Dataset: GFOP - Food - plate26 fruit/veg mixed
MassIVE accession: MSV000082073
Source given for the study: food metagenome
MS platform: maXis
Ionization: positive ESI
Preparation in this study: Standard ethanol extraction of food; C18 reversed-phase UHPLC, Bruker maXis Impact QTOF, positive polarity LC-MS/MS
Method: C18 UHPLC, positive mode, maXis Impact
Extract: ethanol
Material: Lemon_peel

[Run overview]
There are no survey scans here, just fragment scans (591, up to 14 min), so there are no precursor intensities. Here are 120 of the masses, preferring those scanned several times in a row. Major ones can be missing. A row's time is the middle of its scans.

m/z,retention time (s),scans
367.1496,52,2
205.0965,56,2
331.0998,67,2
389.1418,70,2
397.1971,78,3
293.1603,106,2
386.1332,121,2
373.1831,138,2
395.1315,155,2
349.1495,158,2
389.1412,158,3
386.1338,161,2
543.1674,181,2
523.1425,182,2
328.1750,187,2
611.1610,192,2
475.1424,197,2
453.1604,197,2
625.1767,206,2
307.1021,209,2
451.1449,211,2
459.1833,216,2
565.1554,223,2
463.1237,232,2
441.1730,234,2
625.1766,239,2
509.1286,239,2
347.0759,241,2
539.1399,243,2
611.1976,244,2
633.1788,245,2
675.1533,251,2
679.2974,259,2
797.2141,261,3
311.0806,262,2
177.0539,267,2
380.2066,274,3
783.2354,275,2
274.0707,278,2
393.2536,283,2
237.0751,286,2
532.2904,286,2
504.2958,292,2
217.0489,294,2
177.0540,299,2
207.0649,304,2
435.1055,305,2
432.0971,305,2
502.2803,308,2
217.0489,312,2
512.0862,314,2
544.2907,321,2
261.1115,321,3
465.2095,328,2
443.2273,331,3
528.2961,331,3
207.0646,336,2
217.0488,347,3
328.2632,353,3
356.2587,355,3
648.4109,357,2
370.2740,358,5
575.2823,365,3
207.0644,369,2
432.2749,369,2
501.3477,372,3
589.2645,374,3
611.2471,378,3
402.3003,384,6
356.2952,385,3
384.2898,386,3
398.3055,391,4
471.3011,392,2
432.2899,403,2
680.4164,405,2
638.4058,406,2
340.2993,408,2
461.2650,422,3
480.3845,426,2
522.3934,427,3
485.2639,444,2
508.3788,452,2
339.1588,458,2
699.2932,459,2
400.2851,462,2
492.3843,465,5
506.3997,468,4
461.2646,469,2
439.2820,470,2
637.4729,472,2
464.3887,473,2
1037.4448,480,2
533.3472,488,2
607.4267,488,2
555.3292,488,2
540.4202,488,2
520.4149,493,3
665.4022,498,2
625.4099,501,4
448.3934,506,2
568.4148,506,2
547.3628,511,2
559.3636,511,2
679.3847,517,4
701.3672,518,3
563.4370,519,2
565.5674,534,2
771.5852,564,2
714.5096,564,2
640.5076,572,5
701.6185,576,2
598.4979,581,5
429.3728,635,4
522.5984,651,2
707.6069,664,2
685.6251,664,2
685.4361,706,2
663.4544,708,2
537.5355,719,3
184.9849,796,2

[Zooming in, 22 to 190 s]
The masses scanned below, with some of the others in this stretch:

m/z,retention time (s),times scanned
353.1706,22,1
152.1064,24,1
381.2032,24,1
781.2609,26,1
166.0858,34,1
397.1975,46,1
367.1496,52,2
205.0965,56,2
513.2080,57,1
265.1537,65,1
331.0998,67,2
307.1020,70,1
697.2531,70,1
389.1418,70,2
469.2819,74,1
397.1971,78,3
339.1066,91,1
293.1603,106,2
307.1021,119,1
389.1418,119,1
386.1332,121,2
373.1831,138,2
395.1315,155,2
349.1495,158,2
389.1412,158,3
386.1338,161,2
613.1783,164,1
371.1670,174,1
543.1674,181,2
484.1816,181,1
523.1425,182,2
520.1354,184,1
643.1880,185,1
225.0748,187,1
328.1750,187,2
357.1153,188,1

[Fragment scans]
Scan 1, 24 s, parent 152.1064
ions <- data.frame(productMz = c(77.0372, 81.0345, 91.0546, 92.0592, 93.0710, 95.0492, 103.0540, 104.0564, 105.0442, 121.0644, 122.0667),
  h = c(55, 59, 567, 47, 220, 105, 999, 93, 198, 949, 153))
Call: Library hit: N-Methyltyramine; C9H13NO; [M+H]+; CNCCc1ccc(O)cc1.
Peak assignments: 77.0372 C6H5+ phenyl | 91.0546 C7H7+ benzyl/tropylium | 95.0492 C6H7O+ (C3H7N lost) | 103.0540 C8H7+ | 121.0644 C8H9O+ (CH5N lost)

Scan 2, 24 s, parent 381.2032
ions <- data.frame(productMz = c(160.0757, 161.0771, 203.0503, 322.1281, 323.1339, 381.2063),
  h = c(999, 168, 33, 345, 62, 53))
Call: Likely formula C19H28N2O6 ([M+H]+, ion C19H29N2O6+). Confidence 0.75.
Ranked candidates: C[N+](C)(C)CCc1c[nH]c2ccc(OC3OC(CO)C(O)C(O)C3O)cc12 as [M]+ 16% | CCN(C)CCc1c[nH]c2ccc(OC3OC(CO)C(O)C(O)C3O)cc12 as [M+H]+ 14% | CC(C)NCCc1c[nH]c2ccc(OC3OC(CO)C(O)C(O)C3O)cc12 as [M+H]+ (in silico) 5% | CCN(C)CCc1c[nH]c2cc(OC3OC(CO)C(O)C(O)C3O)ccc12 as [M+H]+ 4% | something else 61%
Peak assignments: 160.0757 C10H10NO+ | 322.1281 C16H20NO6+ (C3H9N lost)

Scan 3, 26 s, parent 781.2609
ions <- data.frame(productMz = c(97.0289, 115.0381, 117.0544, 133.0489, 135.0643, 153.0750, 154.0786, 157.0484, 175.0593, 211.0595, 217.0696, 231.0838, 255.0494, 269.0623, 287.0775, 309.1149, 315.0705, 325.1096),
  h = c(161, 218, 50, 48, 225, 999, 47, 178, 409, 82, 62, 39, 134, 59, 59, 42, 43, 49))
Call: Best ion formula, uncertain: C29H49O24+. Confidence 0.55.
Peak assignments: 97.0289 C5H5O2+ | 115.0381 C5H7O3+ | 117.0544 C5H9O3+ | 133.0489 C5H9O4+ | 135.0643 C5H11O4+ | 153.0750 C5H13O5+ | 157.0484 C7H9O4+ | 175.0593 C7H11O5+ | 211.0595 C10H11O5+ | 217.0696 C9H13O6+ | 255.0494 C11H11O7+ | 309.1149 C12H21O9+ | 315.0705 C13H15O9+ | 325.1096 C12H21O10+

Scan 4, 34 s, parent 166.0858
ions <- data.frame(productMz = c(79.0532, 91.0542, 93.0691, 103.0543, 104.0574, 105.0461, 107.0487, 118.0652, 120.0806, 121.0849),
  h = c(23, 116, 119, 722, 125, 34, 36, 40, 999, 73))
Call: C9H11NO2, seen as [M+H]+. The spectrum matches Phenylalanine, NC(Cc1ccccc1)C(=O)O (MSI level 2). Class: Organic acids and derivatives / Carboxylic acids and derivatives.
Peak assignments: 79.0532 C6H7+ (C3H5NO2 lost) | 91.0542 C7H7+ benzyl/tropylium | 93.0691 C7H9+ (C2H3NO2 lost) | 103.0543 C8H7+ (CH5NO2 lost) | 107.0487 C7H7O+ (C2H5NO lost) | 118.0652 C8H8N+ (CH4O2 lost) | 120.0806 C8H10N+ phenylalanine immonium

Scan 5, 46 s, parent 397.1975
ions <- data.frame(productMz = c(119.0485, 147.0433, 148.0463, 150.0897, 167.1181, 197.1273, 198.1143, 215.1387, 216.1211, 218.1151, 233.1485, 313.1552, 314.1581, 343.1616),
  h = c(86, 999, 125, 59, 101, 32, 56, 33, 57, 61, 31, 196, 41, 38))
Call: Likely formula C19H28N2O7 ([M+H]+, ion C19H29N2O7+). Confidence 0.97. Class: Cinnamic acids and derivatives.
Ranked candidates for C19H28N2O7 [M+H]+: O=C(C=Cc1ccc(O)cc1)NCCCCNCC(=O)C(O)C(O)C(O)CO (in silico) 22% | something else 78%
Peak assignments: 119.0485 C8H7O+ | 147.0433 C9H7O2+ | 150.0897 C9H12NO+ | 167.1181 C9H15N2O+ | 216.1211 C10H18NO4+ | 218.1151 C13H16NO2+ | 313.1552 C18H21N2O3+

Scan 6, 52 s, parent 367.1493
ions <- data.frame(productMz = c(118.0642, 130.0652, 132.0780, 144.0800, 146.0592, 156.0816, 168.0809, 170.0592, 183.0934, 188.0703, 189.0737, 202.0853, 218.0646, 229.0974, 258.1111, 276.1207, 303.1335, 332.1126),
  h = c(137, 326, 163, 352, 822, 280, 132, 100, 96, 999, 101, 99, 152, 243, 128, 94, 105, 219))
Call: C17H22N2O7, [M+H]+: 1-beta-D-Glucopyranosyl-L-tryptophan or an isomer (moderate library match). NC(Cc1cn(C2OC(CO)C(O)C(O)C2O)c2ccccc12)C(=O)O. Compound class: Nucleosides, nucleotides, and analogues / Nucleoside and nucleotide analogues.
Peak assignments: 118.0642 C8H8N+ | 130.0652 C9H8N+ | 144.0800 C10H10N+ | 146.0592 C9H8NO+ | 168.0809 C12H10N+ | 170.0592 C11H8NO+ | 188.0703 C11H10NO2+ | 202.0853 C12H12NO2+ | 218.0646 C8H12NO6+ | 229.0974 C13H13N2O2+ | 258.1111 C15H16NO3+ | 276.1207 C15H18NO4+ (C2H5NO3 lost) | 303.1335 C16H19N2O4+ (CH2O2 + H2O lost) | 332.1126 C17H18NO6+ (H2O + NH3 lost)

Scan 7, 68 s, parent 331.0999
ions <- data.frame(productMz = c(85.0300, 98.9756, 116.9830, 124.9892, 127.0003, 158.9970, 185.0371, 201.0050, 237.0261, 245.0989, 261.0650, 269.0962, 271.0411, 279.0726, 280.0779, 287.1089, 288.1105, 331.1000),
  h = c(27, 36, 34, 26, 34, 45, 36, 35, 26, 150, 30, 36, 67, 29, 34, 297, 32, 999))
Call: Losses from the precursor: CO2 to 287.1089, C3H2O3 to 245.0989.

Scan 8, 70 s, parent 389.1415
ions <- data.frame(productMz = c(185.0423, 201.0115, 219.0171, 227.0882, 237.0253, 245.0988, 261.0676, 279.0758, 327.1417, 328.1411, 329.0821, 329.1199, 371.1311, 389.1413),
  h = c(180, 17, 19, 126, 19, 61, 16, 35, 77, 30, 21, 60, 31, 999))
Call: Likely formula C15H26O10 ([M+Na]+, ion C15H26NaO10+). Confidence 0.95.
Ranked candidates for C15H26O10 [M+Na]+: CC(C)OC1OC(COC(=O)CC(C)(O)CC(=O)O)C(O)C(O)C1O 13% | CC(C)OC1OC(CO)C(OC(=O)CC(C)(O)CC(=O)O)C(O)C1O 13% | something else 74%
Peak assignments: 227.0882 C9H16NaO5+ | 245.0988 C9H18NaO6+ | 327.1417 C14H24NaO7+ (CH2O3 lost) | 329.0821 C12H18NaO9+ (C3H8O lost) | 329.1199 C13H22NaO8+ (C2H4O2 lost) | 371.1311 C15H24NaO9+ (H2O lost) | 389.1413 C15H26NaO10+ (precursor)

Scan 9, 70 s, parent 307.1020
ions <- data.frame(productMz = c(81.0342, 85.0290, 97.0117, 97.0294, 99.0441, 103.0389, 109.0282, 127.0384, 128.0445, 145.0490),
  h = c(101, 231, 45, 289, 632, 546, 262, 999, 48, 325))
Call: The ion is C12H19O9+. Confidence 1.00.
Peak assignments: 81.0342 C5H5O+ | 85.0290 C4H5O2+ | 97.0294 C5H5O2+ | 99.0441 C5H7O2+ | 103.0389 C4H7O3+ | 109.0282 C6H5O2+ | 127.0384 C6H7O3+ | 145.0490 C6H9O4+

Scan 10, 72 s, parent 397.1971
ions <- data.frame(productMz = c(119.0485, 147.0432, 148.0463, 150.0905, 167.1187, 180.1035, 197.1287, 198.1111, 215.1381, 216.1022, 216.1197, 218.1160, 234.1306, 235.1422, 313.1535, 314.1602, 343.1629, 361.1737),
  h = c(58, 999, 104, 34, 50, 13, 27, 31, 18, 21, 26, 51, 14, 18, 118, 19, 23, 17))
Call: Likely formula C19H28N2O7 ([M+H]+, ion C19H29N2O7+). Confidence 0.97. Class: Cinnamic acids and derivatives.
Ranked candidates for C19H28N2O7 [M+H]+: O=C(C=Cc1ccc(O)cc1)NCCCCNCC(=O)C(O)C(O)C(O)CO (in silico) 22% | something else 78%
Peak assignments: 119.0485 C8H7O+ | 147.0432 C9H7O2+ | 167.1187 C9H15N2O+ | 218.1160 C13H16NO2+ | 313.1535 C18H21N2O3+

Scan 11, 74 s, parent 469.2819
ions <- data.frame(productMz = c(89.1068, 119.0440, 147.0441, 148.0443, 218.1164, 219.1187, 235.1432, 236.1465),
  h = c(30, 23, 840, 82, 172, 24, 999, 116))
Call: The ion is C26H37N4O4+. Confidence 0.97. Class: Cinnamic acids and derivatives.
Peak assignments: 147.0441 C9H7O2+ | 218.1164 C13H16NO2+ | 235.1432 C13H19N2O2+

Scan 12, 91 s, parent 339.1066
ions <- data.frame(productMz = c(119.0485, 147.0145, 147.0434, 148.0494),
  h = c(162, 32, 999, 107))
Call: [M+H]+ of C16H18O8; best candidate, uncertain: O=C(C=Cc1ccc(O)cc1)OC1CC(O)(C(=O)O)CC(O)C1O. Confidence 0.51.
Ranked candidates for C16H18O8 [M+H]+: O=C(C=Cc1ccc(O)cc1)OC1CC(O)(C(=O)O)CC(O)C1O 51% | 4-P-Coumaroylquinic acid, O=C(C=Cc1ccc(O)cc1)OC1C(O)CC(O)(C(=O)O)CC1O 12% | something else 37%
Peak assignments: 119.0485 C8H7O+ | 147.0434 C9H7O2+

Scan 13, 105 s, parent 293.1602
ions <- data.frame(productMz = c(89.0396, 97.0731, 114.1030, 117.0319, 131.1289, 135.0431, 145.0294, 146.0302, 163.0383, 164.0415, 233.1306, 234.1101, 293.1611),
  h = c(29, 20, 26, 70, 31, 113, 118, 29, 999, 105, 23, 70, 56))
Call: [M+H]+ of C14H20N4O3; best candidate, uncertain: Caffeoylagmatine, NC(N)=NCCCCNC(=O)C=Cc1ccc(O)c(O)c1. Confidence 0.53. Class: Cinnamic acids and derivatives.
Ranked candidates for C14H20N4O3 [M+H]+: Caffeoylagmatine, NC(N)=NCCCCNC(=O)C=Cc1ccc(O)c(O)c1 53% | NCCCCN=C(N)NC(=O)C=Cc1ccc(O)c(O)c1 4% | something else 43%
Peak assignments: 135.0431 C8H7O2+ | 163.0383 C9H7O3+ | 293.1611 C14H21N4O3+ (precursor)

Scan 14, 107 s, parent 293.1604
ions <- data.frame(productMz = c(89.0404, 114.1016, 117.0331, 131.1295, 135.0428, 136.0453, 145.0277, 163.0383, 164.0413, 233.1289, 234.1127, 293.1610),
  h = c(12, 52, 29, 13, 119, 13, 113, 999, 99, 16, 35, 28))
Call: [M+H]+ of C14H20N4O3; best candidate, uncertain: Caffeoylagmatine, NC(N)=NCCCCNC(=O)C=Cc1ccc(O)c(O)c1. Confidence 0.54. Class: Cinnamic acids and derivatives.
Ranked candidates for C14H20N4O3 [M+H]+: Caffeoylagmatine, NC(N)=NCCCCNC(=O)C=Cc1ccc(O)c(O)c1 54% | NCCCCN=C(N)NC(=O)C=Cc1ccc(O)c(O)c1 4% | something else 42%
Peak assignments: 114.1016 C5H12N3+ | 135.0428 C8H7O2+ | 145.0277 C9H5O2+ | 163.0383 C9H7O3+ | 293.1610 C14H21N4O3+ (precursor)

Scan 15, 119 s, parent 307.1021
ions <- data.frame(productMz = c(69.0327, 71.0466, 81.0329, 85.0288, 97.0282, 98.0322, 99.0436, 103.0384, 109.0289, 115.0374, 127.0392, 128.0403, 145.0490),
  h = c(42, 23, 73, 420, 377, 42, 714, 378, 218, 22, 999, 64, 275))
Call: The ion is C12H19O9+. Confidence 1.00.
Peak assignments: 69.0327 C4H5O+ | 81.0329 C5H5O+ | 85.0288 C4H5O2+ | 97.0282 C5H5O2+ | 99.0436 C5H7O2+ | 103.0384 C4H7O3+ | 109.0289 C6H5O2+ | 127.0392 C6H7O3+ | 145.0490 C6H9O4+

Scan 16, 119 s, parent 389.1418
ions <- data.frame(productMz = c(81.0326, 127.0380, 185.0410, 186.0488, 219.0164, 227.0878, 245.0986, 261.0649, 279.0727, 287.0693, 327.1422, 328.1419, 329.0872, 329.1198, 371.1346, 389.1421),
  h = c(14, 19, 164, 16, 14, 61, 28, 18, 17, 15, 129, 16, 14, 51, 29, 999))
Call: Likely formula C15H26O10 ([M+Na]+, ion C15H26NaO10+). Confidence 0.95.
Ranked candidates for C15H26O10 [M+Na]+: CC(C)OC1OC(COC(=O)CC(C)(O)CC(=O)O)C(O)C(O)C1O 12% | CC(C)OC1OC(CO)C(OC(=O)CC(C)(O)CC(=O)O)C(O)C1O 12% | something else 76%
Peak assignments: 81.0326 C5H5O+ | 127.0380 C6H7O3+ | 185.0410 C6H10NaO5+ | 227.0878 C9H16NaO5+ | 245.0986 C9H18NaO6+ | 327.1422 C14H24NaO7+ (CH2O3 lost) | 329.1198 C13H22NaO8+ (C2H4O2 lost) | 389.1421 C15H26NaO10+ (precursor)

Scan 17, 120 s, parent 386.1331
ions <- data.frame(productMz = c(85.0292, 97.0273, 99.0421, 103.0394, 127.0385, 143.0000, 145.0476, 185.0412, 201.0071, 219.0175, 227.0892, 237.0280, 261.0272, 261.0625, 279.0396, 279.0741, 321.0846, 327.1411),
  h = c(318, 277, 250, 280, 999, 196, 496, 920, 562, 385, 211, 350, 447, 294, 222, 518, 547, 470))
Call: Small ions: 85.0292 C4H5O2+.

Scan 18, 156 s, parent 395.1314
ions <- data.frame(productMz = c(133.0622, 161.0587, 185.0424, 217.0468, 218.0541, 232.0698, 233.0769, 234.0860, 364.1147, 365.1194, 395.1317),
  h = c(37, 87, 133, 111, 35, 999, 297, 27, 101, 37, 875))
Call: [M+Na]+, C17H24O9, C1(CO)OC(Oc2c(OC)cc(C=CCO)cc2OC)C(O)C(O)C1O, Syringin [level 2] Isomers are not excluded. Class: Organic oxygen compounds / Organooxygen compounds.
Peak assignments: 217.0468 C10H10NaO4+ | 233.0769 C11H14NaO4+ | 395.1317 C17H24NaO9+ (precursor)

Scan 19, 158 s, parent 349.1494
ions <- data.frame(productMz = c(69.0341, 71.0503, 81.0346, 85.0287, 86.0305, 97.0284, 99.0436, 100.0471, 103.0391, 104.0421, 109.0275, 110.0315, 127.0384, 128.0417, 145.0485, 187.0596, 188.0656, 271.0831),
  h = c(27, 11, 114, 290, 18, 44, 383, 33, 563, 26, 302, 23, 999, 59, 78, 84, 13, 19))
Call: The ion is C15H25O9+. Confidence 1.00.
Peak assignments: 85.0287 C4H5O2+ | 97.0284 C5H5O2+ | 99.0436 C5H7O2+ | 103.0391 C4H7O3+ | 109.0275 C6H5O2+ | 127.0384 C6H7O3+ | 145.0485 C6H9O4+ | 187.0596 C8H11O5+

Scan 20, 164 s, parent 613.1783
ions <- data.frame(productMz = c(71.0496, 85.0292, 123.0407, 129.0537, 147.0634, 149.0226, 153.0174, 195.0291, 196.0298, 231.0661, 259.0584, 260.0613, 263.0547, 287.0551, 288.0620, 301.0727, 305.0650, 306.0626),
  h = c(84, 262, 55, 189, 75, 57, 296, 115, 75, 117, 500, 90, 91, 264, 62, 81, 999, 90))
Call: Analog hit: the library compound | CC1OC(OCC2OC(Oc3cc(O)cc4c3C(=O)C(O)(Cc3ccc(O)cc3)O4)C(O)C(O)C2O)C(O)C(O)C1O | [M+H]+ | delta +15.9949 | +O. So [M+H]+ of C27H32O16. Treat the relationship as a lead only.
Peak assignments: 71.0496 C4H7O+ | 85.0292 C4H5O2+ | 129.0537 C6H9O3+ | 147.0634 C6H11O4+ | 149.0226 C8H5O3+ | 153.0174 C7H5O4+ | 231.0661 C13H11O4+ | 259.0584 C14H11O5+ | 287.0551 C15H11O6+ | 305.0650 C15H13O7+

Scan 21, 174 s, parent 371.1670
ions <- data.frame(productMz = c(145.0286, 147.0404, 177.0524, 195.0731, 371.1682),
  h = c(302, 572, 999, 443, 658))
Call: Likely formula C16H28O8 ([M+Na]+, ion C16H28NaO8+). A better scan would help confirm this. Confidence 0.82.
Peak assignments: 145.0286 C9H5O2+ | 147.0404 C7H8NaO2+ | 177.0524 C8H10NaO3+ | 371.1682 C16H28NaO8+ (precursor)

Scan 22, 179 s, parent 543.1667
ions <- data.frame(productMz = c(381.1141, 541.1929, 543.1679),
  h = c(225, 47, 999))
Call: Likely formula C22H32O14 ([M+Na]+, ion C22H32NaO14+). A better scan would help confirm this. Confidence 0.91.
Peak assignments: 381.1141 C16H22NaO9+ | 543.1679 C22H32NaO14+ (precursor)

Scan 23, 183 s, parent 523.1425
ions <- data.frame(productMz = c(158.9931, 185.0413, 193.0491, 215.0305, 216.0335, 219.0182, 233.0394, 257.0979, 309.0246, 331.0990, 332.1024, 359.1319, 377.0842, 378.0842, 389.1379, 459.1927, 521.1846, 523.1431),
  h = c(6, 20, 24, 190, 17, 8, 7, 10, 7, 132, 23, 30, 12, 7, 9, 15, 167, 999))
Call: Tentatively COc1cc2ccc(=O)oc2cc1OC1OC(COC2OC(C)C(O)C(O)C2O)C(O)C(O)C1O or a related isomer (C22H28O13, [M+Na]+). Confidence 0.66.
Peak assignments: 185.0413 C6H10NaO5+ | 193.0491 C10H9O4+ | 215.0305 C10H8NaO4+ | 257.0979 C10H18NaO6+ | 523.1431 C22H28NaO13+ (precursor)

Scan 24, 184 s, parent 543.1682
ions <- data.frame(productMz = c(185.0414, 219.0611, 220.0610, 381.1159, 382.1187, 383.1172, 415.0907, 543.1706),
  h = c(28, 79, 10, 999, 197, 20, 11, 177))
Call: Likely formula C22H32O14 ([M+Na]+, ion C22H32NaO14+). Confidence 0.98.
Peak assignments: 219.0611 C10H12NaO4+ | 543.1706 C22H32NaO14+ (precursor)

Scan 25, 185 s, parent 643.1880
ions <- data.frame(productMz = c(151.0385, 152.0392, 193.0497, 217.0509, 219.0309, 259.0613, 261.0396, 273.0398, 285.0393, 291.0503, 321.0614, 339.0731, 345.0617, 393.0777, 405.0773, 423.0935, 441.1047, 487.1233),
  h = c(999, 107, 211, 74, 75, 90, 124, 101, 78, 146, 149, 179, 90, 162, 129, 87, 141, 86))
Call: Likely formula C28H34O17 ([M+H]+, ion C28H35O17+). Confidence 0.97.
Peak assignments: 151.0385 C8H7O3+ | 193.0497 C10H9O4+ | 261.0396 C13H9O6+ | 273.0398 C14H9O6+ | 285.0393 C15H9O6+ | 291.0503 C14H11O7+ | 321.0614 C15H13O8+ | 339.0731 C8H19O14+ | 345.0617 C17H13O8+ | 393.0777 C18H17O10+ | 405.0773 C19H17O10+

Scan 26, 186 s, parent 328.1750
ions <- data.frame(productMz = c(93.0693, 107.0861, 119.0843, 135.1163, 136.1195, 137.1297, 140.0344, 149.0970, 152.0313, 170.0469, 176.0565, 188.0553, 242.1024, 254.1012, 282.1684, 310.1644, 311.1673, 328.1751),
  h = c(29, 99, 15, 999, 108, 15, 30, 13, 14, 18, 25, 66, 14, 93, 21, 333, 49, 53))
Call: Likely formula C16H25NO6 ([M+H]+, ion C16H26NO6+). Confidence 0.87.
Peak assignments: 107.0861 C8H11+ | 135.1163 C10H15+ | 188.0553 C7H10NO5+ | 254.1012 C12H16NO5+ (C4H10O lost) | 310.1644 C16H24NO5+ (H2O lost) | 328.1751 C16H26NO6+ (precursor)

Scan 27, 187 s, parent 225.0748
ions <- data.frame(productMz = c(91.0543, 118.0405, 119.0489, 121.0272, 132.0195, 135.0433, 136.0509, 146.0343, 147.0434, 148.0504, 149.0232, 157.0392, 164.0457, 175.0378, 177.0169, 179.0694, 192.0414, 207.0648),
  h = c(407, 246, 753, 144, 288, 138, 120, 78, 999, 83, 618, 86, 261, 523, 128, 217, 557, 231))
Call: Formula C11H12O5, ion [M+H]+. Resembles Sinapic acid (COc1cc(C=CC(=O)O)cc(OC)c1O) but not peak for peak; possibly an isomer. Class: Cinnamic acids and derivatives.
Peak assignments: 91.0543 C7H7+ | 119.0489 C8H7O+ | 121.0272 C7H5O2+ | 135.0433 C8H7O2+ (C3H6O3 lost) | 147.0434 C9H7O2+ (C2H6O3 lost) | 149.0232 C8H5O3+ (C3H8O2 lost) | 175.0378 C10H7O3+ | 177.0169 C9H5O4+ | 179.0694 C10H11O3+ (CH2O2 lost) | 207.0648 C11H11O4+ (H2O lost)

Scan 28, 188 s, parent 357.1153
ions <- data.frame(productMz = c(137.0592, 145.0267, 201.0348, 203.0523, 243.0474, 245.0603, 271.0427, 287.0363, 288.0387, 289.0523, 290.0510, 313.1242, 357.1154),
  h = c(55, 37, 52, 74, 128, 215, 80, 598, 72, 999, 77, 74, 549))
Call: Likely formula C14H22O9 ([M+Na]+, ion C14H22NaO9+). Confidence 0.86.
Ranked candidates for C14H22O9 [M+Na]+: C=CC(C)(C)OC1OC(COC(=O)CC(=O)O)C(O)C(O)C1O (in silico) 9% | CC(C)=CCOC1OC(COC(=O)CC(=O)O)C(O)C(O)C1O (in silico) 3% | something else 88%
Peak assignments: 137.0592 C8H9O2+ | 201.0348 C6H10NaO6+ | 203.0523 C6H12NaO6+ | 245.0603 C8H14NaO7+ | 287.0363 C9H12NaO9+ (C5H10 lost) | 289.0523 C9H14NaO9+ (C5H8 lost) | 313.1242 C13H22NaO7+ (CO2 lost) | 357.1154 C14H22NaO9+ (precursor)

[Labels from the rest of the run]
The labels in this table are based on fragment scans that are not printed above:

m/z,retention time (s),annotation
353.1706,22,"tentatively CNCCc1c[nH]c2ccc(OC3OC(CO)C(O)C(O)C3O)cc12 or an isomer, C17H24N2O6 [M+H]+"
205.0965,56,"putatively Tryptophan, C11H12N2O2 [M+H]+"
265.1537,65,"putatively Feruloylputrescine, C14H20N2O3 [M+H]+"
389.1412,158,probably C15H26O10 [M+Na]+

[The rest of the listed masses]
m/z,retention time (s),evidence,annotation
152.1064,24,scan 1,"putatively N-Methyltyramine, C9H13NO [M+H]+"
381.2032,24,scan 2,probably C19H28N2O6 [M+H]+
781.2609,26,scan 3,tentatively C29H49O24+
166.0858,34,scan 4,"putatively Phenylalanine, C9H11NO2 [M+H]+"
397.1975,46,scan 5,probably C19H28N2O7 [M+H]+
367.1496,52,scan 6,"tentatively 1-beta-D-Glucopyranosyl-L-tryptophan or an isomer, C17H22N2O7 [M+H]+"
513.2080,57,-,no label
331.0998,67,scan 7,no label
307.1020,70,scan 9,C12H19O9+
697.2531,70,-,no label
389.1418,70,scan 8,probably C15H26O10 [M+Na]+
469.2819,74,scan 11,C26H37N4O4+
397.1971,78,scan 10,probably C19H28N2O7 [M+H]+
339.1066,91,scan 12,"tentatively O=C(C=Cc1ccc(O)cc1)OC1CC(O)(C(=O)O)CC(O)C1O, C16H18O8 [M+H]+"
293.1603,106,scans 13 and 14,"tentatively Caffeoylagmatine, C14H20N4O3 [M+H]+"
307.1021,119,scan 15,C12H19O9+
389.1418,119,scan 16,probably C15H26O10 [M+Na]+
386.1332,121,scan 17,no label
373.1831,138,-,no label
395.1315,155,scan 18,"putatively Syringin or an isomer, C17H24O9 [M+Na]+"
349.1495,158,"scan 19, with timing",probably [M+H-H2O]+ of the molecule that gives 389.1412 (C15H26O10)
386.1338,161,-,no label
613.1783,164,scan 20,probably C27H32O16 [M+H]+
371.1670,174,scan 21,probably C16H28O8 [M+Na]+
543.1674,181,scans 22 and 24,probably C22H32O14 [M+Na]+
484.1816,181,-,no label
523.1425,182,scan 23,"tentatively COc1cc2ccc(=O)oc2cc1OC1OC(COC2OC(C)C(O)C(O)C2O)C(O)C(O)C1O or an isomer, C22H28O13 [M+Na]+"
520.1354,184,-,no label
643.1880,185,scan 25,probably C28H34O17 [M+H]+
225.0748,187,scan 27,"tentatively Sinapic acid or an isomer, C11H12O5 [M+H]+"
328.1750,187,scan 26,probably C16H25NO6 [M+H]+
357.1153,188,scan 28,probably C14H22O9 [M+Na]+

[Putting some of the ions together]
- At 158 s, 2 masses probably come from one molecule, C15H26O10: 389.1412 [M+Na]+ and 349.1495 [M+H-H2O]+.